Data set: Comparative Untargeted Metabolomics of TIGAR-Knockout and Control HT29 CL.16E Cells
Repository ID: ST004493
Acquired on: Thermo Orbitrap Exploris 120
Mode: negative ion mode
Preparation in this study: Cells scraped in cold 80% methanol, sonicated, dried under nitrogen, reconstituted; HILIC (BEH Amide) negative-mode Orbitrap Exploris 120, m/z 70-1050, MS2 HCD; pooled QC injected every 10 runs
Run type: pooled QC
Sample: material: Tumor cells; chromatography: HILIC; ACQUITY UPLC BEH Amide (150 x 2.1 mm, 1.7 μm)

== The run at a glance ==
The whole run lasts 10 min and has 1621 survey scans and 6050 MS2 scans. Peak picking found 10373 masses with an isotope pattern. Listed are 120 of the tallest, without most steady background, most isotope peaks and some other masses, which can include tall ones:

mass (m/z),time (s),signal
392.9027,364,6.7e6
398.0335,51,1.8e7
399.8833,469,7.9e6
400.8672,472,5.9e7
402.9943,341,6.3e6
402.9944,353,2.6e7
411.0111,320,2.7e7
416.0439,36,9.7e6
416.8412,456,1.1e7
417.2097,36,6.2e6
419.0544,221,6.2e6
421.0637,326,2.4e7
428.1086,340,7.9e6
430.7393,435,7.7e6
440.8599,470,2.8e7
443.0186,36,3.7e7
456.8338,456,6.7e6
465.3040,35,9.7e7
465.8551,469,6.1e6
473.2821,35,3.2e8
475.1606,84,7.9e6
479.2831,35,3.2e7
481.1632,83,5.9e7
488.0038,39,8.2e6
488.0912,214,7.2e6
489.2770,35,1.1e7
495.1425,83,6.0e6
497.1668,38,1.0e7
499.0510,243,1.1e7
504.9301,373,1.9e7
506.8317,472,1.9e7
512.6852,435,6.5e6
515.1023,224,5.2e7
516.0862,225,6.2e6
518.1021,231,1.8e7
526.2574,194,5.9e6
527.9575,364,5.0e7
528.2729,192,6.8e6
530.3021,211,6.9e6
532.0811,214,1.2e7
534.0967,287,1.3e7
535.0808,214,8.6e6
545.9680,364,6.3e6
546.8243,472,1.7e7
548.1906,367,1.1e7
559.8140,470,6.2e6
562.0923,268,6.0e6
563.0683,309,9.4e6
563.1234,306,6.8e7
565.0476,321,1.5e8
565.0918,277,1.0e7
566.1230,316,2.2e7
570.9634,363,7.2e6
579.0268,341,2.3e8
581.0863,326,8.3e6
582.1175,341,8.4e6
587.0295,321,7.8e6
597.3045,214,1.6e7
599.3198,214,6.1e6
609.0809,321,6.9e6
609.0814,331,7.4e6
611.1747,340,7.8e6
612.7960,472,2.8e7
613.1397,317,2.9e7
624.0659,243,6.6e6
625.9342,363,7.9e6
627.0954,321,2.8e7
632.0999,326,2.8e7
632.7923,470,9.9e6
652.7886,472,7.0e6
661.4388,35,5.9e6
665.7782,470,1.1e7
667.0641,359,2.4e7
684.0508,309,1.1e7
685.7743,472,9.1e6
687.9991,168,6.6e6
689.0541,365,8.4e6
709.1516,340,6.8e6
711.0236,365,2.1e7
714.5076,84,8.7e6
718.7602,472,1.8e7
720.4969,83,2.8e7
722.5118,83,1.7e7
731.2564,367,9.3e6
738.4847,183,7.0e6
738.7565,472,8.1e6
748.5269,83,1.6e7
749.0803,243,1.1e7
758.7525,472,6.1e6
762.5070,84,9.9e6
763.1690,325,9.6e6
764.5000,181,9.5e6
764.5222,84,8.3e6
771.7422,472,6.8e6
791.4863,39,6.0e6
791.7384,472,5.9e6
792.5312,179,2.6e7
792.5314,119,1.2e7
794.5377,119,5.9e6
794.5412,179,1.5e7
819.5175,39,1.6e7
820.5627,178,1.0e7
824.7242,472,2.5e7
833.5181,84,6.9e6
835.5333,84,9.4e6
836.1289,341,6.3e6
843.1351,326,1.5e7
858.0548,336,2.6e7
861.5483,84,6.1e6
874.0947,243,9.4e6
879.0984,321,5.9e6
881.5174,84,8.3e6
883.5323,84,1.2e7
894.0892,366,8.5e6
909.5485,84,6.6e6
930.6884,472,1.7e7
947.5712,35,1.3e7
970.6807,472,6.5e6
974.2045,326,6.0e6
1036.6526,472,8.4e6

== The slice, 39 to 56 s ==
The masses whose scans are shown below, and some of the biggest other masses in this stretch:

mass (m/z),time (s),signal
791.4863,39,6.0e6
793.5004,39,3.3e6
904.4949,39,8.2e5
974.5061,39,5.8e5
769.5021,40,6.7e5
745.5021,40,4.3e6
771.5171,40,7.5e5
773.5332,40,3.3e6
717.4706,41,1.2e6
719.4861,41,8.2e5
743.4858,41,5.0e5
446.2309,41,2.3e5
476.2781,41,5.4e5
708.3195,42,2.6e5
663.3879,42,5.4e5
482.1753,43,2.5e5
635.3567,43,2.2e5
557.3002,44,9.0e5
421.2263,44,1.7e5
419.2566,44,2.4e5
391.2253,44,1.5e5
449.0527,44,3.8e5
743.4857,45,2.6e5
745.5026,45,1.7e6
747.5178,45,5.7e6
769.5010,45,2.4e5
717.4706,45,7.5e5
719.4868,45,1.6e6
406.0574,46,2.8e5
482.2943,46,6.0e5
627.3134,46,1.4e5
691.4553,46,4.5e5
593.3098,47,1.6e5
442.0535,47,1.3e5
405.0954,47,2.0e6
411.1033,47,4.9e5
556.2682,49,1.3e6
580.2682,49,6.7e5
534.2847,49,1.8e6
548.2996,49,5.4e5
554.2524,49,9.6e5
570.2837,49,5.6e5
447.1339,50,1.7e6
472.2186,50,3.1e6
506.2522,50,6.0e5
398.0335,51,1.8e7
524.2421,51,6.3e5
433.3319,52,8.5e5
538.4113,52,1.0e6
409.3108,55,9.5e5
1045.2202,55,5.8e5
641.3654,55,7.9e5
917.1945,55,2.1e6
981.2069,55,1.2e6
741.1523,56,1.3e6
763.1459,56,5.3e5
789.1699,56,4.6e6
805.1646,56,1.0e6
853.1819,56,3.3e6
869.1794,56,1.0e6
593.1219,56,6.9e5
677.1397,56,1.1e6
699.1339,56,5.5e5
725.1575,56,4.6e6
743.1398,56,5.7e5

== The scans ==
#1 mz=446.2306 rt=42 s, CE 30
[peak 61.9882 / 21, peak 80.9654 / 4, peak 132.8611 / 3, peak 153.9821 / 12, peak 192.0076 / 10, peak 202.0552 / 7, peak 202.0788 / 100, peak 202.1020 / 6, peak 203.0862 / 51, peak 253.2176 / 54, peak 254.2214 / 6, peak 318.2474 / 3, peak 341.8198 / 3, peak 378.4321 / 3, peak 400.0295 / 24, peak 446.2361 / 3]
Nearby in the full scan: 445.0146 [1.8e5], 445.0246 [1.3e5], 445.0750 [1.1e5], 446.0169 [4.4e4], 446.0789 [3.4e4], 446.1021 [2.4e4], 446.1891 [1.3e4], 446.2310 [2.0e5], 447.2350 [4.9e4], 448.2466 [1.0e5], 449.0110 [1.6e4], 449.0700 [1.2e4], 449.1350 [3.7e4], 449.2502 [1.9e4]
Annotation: Candidate ion formulas, none certain: C21H37NO7P-, score 0.87. Assuming C21H37NO7P-: fragment formulas: 253.2176 C16H29O2-, 192.0076 C5H7NO5P-. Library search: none.

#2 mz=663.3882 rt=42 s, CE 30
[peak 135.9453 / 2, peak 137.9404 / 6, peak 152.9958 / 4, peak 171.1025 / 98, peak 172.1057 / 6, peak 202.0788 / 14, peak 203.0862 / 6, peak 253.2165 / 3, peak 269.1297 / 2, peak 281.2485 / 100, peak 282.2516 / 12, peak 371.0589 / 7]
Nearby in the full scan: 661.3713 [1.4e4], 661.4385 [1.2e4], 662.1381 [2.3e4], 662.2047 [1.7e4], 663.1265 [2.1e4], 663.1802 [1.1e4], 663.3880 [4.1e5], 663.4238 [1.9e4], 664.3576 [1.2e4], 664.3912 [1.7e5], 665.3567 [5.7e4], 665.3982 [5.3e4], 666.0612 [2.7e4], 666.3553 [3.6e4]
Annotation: Ion formula probably C33H60O11P-.
Peak assignments:
- 281.2485 C18H33O2-
- 171.1025 C9H15O3-
- 152.9958 C3H6O5P-

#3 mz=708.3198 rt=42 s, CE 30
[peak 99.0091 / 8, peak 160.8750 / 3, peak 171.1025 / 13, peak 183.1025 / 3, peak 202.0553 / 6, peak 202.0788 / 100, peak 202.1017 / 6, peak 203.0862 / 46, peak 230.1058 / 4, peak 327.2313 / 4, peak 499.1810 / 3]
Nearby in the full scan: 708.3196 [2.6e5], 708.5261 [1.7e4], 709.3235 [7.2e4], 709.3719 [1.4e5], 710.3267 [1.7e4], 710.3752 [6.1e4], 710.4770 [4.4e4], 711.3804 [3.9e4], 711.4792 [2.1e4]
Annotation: No formula scored well. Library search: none.

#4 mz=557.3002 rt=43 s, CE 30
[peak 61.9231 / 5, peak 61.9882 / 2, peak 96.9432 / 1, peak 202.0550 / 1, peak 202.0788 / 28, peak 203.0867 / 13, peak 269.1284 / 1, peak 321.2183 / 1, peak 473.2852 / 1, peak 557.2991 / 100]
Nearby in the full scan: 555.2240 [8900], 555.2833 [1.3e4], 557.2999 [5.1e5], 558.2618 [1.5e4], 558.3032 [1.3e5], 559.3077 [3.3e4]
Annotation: Candidate ion formulas, none certain: C27H46N2O8P-, score 0.09. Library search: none.

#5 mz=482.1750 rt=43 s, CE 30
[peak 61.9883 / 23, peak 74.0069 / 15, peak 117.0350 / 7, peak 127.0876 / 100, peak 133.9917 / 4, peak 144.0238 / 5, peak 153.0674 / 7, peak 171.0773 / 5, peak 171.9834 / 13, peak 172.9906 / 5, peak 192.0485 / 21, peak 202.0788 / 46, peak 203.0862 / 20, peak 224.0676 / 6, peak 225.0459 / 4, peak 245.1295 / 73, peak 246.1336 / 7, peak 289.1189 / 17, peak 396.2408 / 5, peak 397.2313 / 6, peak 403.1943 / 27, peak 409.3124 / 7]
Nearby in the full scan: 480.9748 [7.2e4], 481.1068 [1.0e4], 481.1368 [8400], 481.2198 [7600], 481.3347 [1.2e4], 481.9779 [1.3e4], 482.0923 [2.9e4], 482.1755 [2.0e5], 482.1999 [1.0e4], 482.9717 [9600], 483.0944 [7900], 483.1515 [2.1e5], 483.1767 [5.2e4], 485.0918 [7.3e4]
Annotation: Ion formula probably C25H28N3O5S-.
Peak assignments:
- 289.1189 C15H17N2O4-
- 245.1295 C14H17N2O2-
- 224.0676 C9H10N3O4-
- 192.0485 C10H10NOS-
- 172.9906 C6H5O4S-
- 171.9834 C6H4O4S-•
- 171.0773 C7H11N2O3-
- 153.0674 C7H9N2O2-
- 144.0238 C4H6N3OS-
- 133.9917 C3H4NO3S-
- 127.0876 C6H11N2O-
- 117.0350 C8H5O-
- 74.0069 C2H4NS-

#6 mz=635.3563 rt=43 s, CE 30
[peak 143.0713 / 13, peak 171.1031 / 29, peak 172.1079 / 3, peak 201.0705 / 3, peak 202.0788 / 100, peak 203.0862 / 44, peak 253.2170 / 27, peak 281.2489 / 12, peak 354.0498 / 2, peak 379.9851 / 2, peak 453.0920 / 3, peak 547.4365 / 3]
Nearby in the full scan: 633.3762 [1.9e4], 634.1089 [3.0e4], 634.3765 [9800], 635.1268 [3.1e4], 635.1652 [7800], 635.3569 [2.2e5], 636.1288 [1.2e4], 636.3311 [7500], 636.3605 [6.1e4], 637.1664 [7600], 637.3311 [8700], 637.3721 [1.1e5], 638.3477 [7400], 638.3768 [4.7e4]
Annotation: No formula scored well. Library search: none.

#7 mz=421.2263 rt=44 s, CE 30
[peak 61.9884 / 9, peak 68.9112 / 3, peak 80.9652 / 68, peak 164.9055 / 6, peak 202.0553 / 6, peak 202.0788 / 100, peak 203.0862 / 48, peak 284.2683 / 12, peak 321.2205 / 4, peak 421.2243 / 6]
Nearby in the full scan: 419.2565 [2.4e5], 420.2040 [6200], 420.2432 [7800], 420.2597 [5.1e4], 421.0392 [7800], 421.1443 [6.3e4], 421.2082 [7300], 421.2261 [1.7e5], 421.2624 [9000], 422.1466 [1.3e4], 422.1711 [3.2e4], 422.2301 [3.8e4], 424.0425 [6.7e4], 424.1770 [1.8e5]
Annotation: Composition C20H37O7S-; not identified further. Likely class: Fatty Acyls.
Peak assignments:
- 421.2243 precursor
- 80.9652 HO3S-

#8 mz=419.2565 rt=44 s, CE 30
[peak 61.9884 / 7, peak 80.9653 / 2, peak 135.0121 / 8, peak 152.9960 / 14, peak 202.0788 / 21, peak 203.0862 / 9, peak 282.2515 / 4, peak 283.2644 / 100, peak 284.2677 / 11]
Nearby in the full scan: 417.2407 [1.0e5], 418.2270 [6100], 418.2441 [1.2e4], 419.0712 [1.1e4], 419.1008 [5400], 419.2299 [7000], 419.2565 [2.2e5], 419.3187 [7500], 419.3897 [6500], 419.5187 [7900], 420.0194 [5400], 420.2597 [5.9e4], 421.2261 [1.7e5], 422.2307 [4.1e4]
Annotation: [M-H]- of C21H41O6P; a weak lead is CPA(18:0/0:0), CCCCCCCCCCCCCCCCCC(=O)OCC1COP(=O)(O)O1 or something close to it. Likely class: Glycerophospholipids.
Peak assignments:
- 283.2644 C18H35O2-
- 152.9960 C3H6O5P-

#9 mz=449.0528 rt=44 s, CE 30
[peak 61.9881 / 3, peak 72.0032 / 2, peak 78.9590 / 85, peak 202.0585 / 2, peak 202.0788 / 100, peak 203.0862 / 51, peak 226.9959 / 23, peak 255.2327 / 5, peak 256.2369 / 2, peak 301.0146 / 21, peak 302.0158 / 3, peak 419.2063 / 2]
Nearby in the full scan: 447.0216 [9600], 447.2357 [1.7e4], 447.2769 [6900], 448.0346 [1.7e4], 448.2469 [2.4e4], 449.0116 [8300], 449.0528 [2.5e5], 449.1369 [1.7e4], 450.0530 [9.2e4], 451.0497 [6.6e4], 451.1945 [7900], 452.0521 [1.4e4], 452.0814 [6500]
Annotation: No formula scored well. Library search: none.

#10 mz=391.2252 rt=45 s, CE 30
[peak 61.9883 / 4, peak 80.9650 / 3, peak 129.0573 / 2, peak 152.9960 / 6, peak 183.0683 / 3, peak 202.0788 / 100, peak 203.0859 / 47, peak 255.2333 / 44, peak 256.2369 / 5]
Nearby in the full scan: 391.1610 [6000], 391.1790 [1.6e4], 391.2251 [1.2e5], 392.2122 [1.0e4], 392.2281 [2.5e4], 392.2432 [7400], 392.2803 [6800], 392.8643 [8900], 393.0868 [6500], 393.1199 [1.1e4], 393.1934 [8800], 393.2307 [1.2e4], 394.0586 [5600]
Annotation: Ion formula probably C19H36O6P-.

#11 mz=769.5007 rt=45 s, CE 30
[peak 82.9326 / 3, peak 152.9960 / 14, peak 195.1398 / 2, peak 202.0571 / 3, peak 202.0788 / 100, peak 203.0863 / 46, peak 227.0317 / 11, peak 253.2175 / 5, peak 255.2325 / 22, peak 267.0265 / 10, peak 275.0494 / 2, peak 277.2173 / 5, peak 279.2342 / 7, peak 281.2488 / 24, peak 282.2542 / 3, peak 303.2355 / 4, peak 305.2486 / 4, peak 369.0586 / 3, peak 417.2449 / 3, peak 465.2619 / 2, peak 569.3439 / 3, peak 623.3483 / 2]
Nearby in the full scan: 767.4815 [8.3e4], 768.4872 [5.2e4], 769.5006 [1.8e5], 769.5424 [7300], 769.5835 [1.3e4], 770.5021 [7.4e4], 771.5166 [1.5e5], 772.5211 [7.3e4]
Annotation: Ion formula probably C40H75NaO10P-.
Peak assignments:
- 305.2486 C20H33O2-
- 281.2488 C18H33O2-
- 277.2173 C18H29O2-
- 255.2325 C16H31O2-
- 253.2175 C16H29O2-

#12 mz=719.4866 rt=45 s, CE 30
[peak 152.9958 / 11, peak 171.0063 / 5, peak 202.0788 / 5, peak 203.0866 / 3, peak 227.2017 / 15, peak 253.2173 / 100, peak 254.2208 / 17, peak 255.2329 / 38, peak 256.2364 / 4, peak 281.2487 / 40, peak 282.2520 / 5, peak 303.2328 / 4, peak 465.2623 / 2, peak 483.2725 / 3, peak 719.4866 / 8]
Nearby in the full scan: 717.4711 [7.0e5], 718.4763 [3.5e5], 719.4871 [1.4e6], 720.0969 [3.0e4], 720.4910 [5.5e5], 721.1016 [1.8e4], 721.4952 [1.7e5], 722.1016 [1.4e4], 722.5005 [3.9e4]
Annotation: Lipid: PG 32:1 (C38H73O10P, [M-H]-).
Peak assignments:
- 719.4866 precursor
- 281.2487 C18H33O2-
- 255.2329 C16H31O2-
- 253.2173 C16H29O2-
- 227.2017 C14H27O2-
- 171.0063 C3H8O6P-
- 152.9958 C3H6O5P-

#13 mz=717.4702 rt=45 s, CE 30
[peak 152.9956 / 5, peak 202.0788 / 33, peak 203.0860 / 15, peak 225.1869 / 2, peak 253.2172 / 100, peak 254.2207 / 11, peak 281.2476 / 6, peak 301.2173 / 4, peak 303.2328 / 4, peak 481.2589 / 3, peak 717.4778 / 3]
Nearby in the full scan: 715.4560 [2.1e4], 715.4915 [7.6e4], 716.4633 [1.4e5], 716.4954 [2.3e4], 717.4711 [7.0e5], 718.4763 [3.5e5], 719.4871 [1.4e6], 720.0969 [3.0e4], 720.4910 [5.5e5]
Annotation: Fragments are those of a phosphatidylglycerol (or its isomer BMP). Mass fits PG 16:1_16:1, C38H71O10P, as [M-H]-.
Peak assignments:
- 717.4778 precursor
- 303.2328 C20H31O2-
- 281.2476 C18H33O2-
- 253.2172 C16H29O2-
- 152.9956 C3H6O5P-

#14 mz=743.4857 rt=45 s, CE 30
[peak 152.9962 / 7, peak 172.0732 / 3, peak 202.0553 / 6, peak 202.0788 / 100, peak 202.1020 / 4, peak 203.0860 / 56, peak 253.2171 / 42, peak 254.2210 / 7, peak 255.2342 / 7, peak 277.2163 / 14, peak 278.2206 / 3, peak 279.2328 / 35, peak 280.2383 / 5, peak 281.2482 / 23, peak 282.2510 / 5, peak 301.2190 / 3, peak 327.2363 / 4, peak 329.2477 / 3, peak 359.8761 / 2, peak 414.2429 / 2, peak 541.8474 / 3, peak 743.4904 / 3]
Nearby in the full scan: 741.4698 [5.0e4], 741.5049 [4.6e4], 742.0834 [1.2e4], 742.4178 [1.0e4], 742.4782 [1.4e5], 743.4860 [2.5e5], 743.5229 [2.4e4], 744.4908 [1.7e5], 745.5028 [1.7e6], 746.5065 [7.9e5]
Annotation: Fragments are those of a phosphatidylglycerol (or its isomer BMP). Mass fits PG 16:1_18:2, C40H73O10P, as [M-H]-.
Peak assignments:
- 743.4904 precursor
- 281.2482 C18H33O2-
- 279.2328 C18H31O2-
- 277.2163 C18H29O2-
- 253.2171 C16H29O2-
- 152.9962 C3H6O5P-

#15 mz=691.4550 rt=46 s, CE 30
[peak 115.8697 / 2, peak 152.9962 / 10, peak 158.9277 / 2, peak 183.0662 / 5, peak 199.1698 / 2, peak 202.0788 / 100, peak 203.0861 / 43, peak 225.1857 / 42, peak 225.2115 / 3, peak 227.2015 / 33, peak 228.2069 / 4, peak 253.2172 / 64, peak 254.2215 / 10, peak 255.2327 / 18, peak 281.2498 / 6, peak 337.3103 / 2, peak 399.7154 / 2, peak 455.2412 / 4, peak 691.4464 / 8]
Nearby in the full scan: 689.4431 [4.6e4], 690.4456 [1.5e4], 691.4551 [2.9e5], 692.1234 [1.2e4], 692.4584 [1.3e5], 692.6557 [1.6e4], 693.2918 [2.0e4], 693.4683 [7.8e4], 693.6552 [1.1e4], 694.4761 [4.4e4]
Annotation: Lipid: PG 30:1 (C36H69O10P, [M-H]-). Only the total of carbons and double bonds is known.
Peak assignments:
- 455.2412 C20H40O9P-
- 255.2327 C16H31O2-
- 253.2172 C16H29O2-
- 227.2015 C14H27O2-
- 225.1857 C14H25O2-
- 183.0662 C9H11O4-
- 152.9962 C3H6O5P-

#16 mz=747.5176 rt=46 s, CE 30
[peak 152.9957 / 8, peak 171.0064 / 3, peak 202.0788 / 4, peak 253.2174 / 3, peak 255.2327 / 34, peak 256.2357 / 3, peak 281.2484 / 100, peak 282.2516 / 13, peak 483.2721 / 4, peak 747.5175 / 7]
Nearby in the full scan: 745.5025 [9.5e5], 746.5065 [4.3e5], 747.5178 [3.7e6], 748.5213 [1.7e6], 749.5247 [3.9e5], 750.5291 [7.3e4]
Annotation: The fragments point to phosphatidylglycerol (or its isomer BMP): PG 16:0_18:1, C40H77O10P, [M-H]-. Double-bond positions are not determined.
Peak assignments:
- 747.5175 precursor
- 281.2484 C18H33O2-
- 255.2327 C16H31O2-
- 152.9957 C3H6O5P-

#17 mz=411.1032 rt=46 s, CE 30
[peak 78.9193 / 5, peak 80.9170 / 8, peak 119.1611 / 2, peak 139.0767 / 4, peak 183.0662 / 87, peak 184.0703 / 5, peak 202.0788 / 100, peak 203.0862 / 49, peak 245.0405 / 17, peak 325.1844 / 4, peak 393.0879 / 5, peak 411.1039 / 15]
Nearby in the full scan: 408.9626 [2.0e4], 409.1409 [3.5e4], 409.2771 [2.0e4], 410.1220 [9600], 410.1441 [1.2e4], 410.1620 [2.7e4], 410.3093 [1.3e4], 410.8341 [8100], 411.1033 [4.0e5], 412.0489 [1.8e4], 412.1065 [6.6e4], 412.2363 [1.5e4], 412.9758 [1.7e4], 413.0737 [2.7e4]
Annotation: Candidate ion formulas, none certain: C17H19N2O10-, score 0.39. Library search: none.

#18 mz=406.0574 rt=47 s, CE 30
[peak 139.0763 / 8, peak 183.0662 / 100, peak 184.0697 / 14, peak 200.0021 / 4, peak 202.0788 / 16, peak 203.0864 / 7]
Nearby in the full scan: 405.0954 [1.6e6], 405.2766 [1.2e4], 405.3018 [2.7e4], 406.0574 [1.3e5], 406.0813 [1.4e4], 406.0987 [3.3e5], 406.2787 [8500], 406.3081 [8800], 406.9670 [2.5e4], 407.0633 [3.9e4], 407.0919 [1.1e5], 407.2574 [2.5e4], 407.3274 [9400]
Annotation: Candidate ion formulas, none certain: C13H18N3O8P2-, score 0.65. If right, neutral C13H19N3O8P2, [M-H]-. Assuming C13H18N3O8P2-: assigned product ions: 183.0662 C9H11O4-, 139.0763 C8H11O2-. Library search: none. The spectrum may be mixed.

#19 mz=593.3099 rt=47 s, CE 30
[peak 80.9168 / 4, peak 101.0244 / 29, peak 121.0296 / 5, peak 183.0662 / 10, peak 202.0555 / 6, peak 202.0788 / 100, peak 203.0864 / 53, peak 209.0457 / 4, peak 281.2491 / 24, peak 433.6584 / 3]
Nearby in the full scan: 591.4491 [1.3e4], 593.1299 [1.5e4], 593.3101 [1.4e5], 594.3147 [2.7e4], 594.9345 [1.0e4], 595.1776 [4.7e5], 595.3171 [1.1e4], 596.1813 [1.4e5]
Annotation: Candidate ion formulas, none certain: C28H50O11P-, score 0.77; C35H45O8-, score 0.10. If right, neutral C28H51O11P, [M-H]-. Assuming C28H50O11P-: peaks explained: 281.2491 C18H33O2-, 183.0662 C9H11O4-, 121.0296 C7H5O2-, 101.0244 C4H5O3-. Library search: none.

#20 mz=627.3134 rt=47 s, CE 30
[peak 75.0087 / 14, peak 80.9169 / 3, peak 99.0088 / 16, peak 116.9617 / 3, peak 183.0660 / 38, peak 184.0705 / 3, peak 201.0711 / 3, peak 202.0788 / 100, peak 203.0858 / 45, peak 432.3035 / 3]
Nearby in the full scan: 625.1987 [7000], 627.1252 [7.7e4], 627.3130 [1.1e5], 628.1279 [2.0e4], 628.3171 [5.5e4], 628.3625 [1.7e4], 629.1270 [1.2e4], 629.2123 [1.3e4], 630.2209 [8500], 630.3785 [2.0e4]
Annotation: Candidate ion formulas, none certain: C30H47N2O12-, score 0.33; C42H43O5-, score 0.09. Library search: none.

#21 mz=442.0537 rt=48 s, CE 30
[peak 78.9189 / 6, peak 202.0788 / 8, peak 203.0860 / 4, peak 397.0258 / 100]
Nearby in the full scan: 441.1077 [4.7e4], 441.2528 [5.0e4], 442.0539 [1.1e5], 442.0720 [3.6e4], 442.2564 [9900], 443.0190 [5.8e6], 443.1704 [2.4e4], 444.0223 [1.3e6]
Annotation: Likely copper adduct ion: CuC13H21N3O10-.

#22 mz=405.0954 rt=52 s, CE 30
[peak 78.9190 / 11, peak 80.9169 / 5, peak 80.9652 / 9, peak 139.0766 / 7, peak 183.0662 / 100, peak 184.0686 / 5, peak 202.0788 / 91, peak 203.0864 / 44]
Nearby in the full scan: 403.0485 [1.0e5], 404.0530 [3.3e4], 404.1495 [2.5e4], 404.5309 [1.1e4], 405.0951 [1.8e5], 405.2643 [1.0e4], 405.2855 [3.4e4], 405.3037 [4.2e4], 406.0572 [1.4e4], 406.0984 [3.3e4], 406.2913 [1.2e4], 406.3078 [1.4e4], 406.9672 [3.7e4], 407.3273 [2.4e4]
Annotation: No formula scored well. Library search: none.

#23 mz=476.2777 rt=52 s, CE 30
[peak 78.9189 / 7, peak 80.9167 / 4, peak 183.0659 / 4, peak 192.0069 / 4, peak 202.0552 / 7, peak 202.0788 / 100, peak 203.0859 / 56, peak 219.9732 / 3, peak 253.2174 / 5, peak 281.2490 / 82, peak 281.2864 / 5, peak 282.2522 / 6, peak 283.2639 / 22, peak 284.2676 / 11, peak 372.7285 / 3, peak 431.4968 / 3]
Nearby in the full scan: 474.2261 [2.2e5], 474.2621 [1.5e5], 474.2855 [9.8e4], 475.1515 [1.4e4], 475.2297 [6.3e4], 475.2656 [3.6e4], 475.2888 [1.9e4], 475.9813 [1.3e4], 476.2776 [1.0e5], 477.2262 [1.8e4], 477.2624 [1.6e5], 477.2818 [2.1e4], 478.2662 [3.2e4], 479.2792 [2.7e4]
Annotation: Ion formula probably C23H43NO7P-.
Peak assignments:
- 283.2639 C18H35O2-
- 281.2490 C18H33O2-
- 253.2174 C16H29O2-
- 183.0659 C9H11O4-

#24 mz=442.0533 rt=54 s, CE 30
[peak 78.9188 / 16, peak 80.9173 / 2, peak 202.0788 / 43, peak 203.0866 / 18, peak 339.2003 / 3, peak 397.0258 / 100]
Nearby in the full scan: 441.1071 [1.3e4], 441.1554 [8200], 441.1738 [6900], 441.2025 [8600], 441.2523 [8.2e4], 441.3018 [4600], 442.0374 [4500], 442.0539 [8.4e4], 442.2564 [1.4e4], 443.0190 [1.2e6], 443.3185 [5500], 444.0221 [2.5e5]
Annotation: Likely copper adduct ion: CuC13H21N3O10-.

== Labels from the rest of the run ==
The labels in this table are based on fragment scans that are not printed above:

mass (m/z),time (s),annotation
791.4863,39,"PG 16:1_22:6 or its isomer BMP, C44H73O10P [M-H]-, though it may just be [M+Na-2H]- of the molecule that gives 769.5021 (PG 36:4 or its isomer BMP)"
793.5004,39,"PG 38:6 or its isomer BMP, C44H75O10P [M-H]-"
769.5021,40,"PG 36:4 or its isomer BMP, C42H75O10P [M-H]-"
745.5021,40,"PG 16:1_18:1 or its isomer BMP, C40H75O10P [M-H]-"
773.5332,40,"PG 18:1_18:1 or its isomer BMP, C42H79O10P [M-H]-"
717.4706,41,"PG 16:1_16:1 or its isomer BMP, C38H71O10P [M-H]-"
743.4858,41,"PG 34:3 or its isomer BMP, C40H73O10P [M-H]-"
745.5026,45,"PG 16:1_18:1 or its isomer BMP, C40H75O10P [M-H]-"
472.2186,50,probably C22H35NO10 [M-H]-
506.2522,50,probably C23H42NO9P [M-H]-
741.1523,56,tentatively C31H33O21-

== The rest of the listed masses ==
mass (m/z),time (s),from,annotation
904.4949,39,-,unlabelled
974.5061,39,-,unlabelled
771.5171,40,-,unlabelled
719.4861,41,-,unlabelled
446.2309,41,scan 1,unlabelled
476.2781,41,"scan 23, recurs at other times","tentatively C23H43NO7P- (perhaps background, or a peak's tail)"
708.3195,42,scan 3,unlabelled
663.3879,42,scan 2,tentatively C33H60O11P-
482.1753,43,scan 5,tentatively C25H28N3O5S-
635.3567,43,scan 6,unlabelled
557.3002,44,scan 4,unlabelled
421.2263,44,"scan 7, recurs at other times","C20H37O7S- (perhaps background, or a peak's tail)"
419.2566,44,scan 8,"tentatively CPA(18:0/0:0) or an isomer, C21H41O6P [M-H]-"
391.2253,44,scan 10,tentatively C19H36O6P-
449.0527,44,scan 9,unlabelled
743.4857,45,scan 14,"PG 16:1_18:2 or its isomer BMP, C40H73O10P [M-H]-"
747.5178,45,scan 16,"PG 16:0_18:1 or its isomer BMP, C40H77O10P [M-H]-"
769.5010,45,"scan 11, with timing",probably [M+Na-2H]- of the molecule that gives 747.5178 (PG 16:0_18:1 or its isomer BMP)
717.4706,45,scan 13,"PG 16:1_16:1 or its isomer BMP, C38H71O10P [M-H]-"
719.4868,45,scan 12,"PG 32:1 or its isomer BMP, C38H73O10P [M-H]-"
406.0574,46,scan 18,unlabelled
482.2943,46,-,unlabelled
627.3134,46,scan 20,unlabelled
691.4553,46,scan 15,"PG 30:1 or its isomer BMP, C36H69O10P [M-H]-"
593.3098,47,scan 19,unlabelled
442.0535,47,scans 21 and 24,probably a copper adduct ion
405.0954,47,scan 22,unlabelled
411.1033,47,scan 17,unlabelled
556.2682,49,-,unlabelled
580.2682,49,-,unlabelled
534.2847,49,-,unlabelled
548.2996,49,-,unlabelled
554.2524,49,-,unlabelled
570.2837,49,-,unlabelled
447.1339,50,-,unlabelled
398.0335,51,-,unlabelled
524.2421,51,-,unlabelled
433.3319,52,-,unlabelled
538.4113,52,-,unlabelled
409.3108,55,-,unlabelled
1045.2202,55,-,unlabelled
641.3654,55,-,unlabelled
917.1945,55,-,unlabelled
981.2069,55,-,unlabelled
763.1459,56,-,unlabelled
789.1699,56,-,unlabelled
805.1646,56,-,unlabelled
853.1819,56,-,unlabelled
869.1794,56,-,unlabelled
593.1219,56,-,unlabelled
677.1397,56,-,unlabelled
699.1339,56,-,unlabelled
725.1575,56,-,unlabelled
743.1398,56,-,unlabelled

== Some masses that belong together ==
- At 45 s, 2 masses probably come from one molecule, PG 16:0_18:1 or its isomer BMP (C40H77O10P): 747.5178 [M-H]- and 769.5010 [M+Na-2H]-.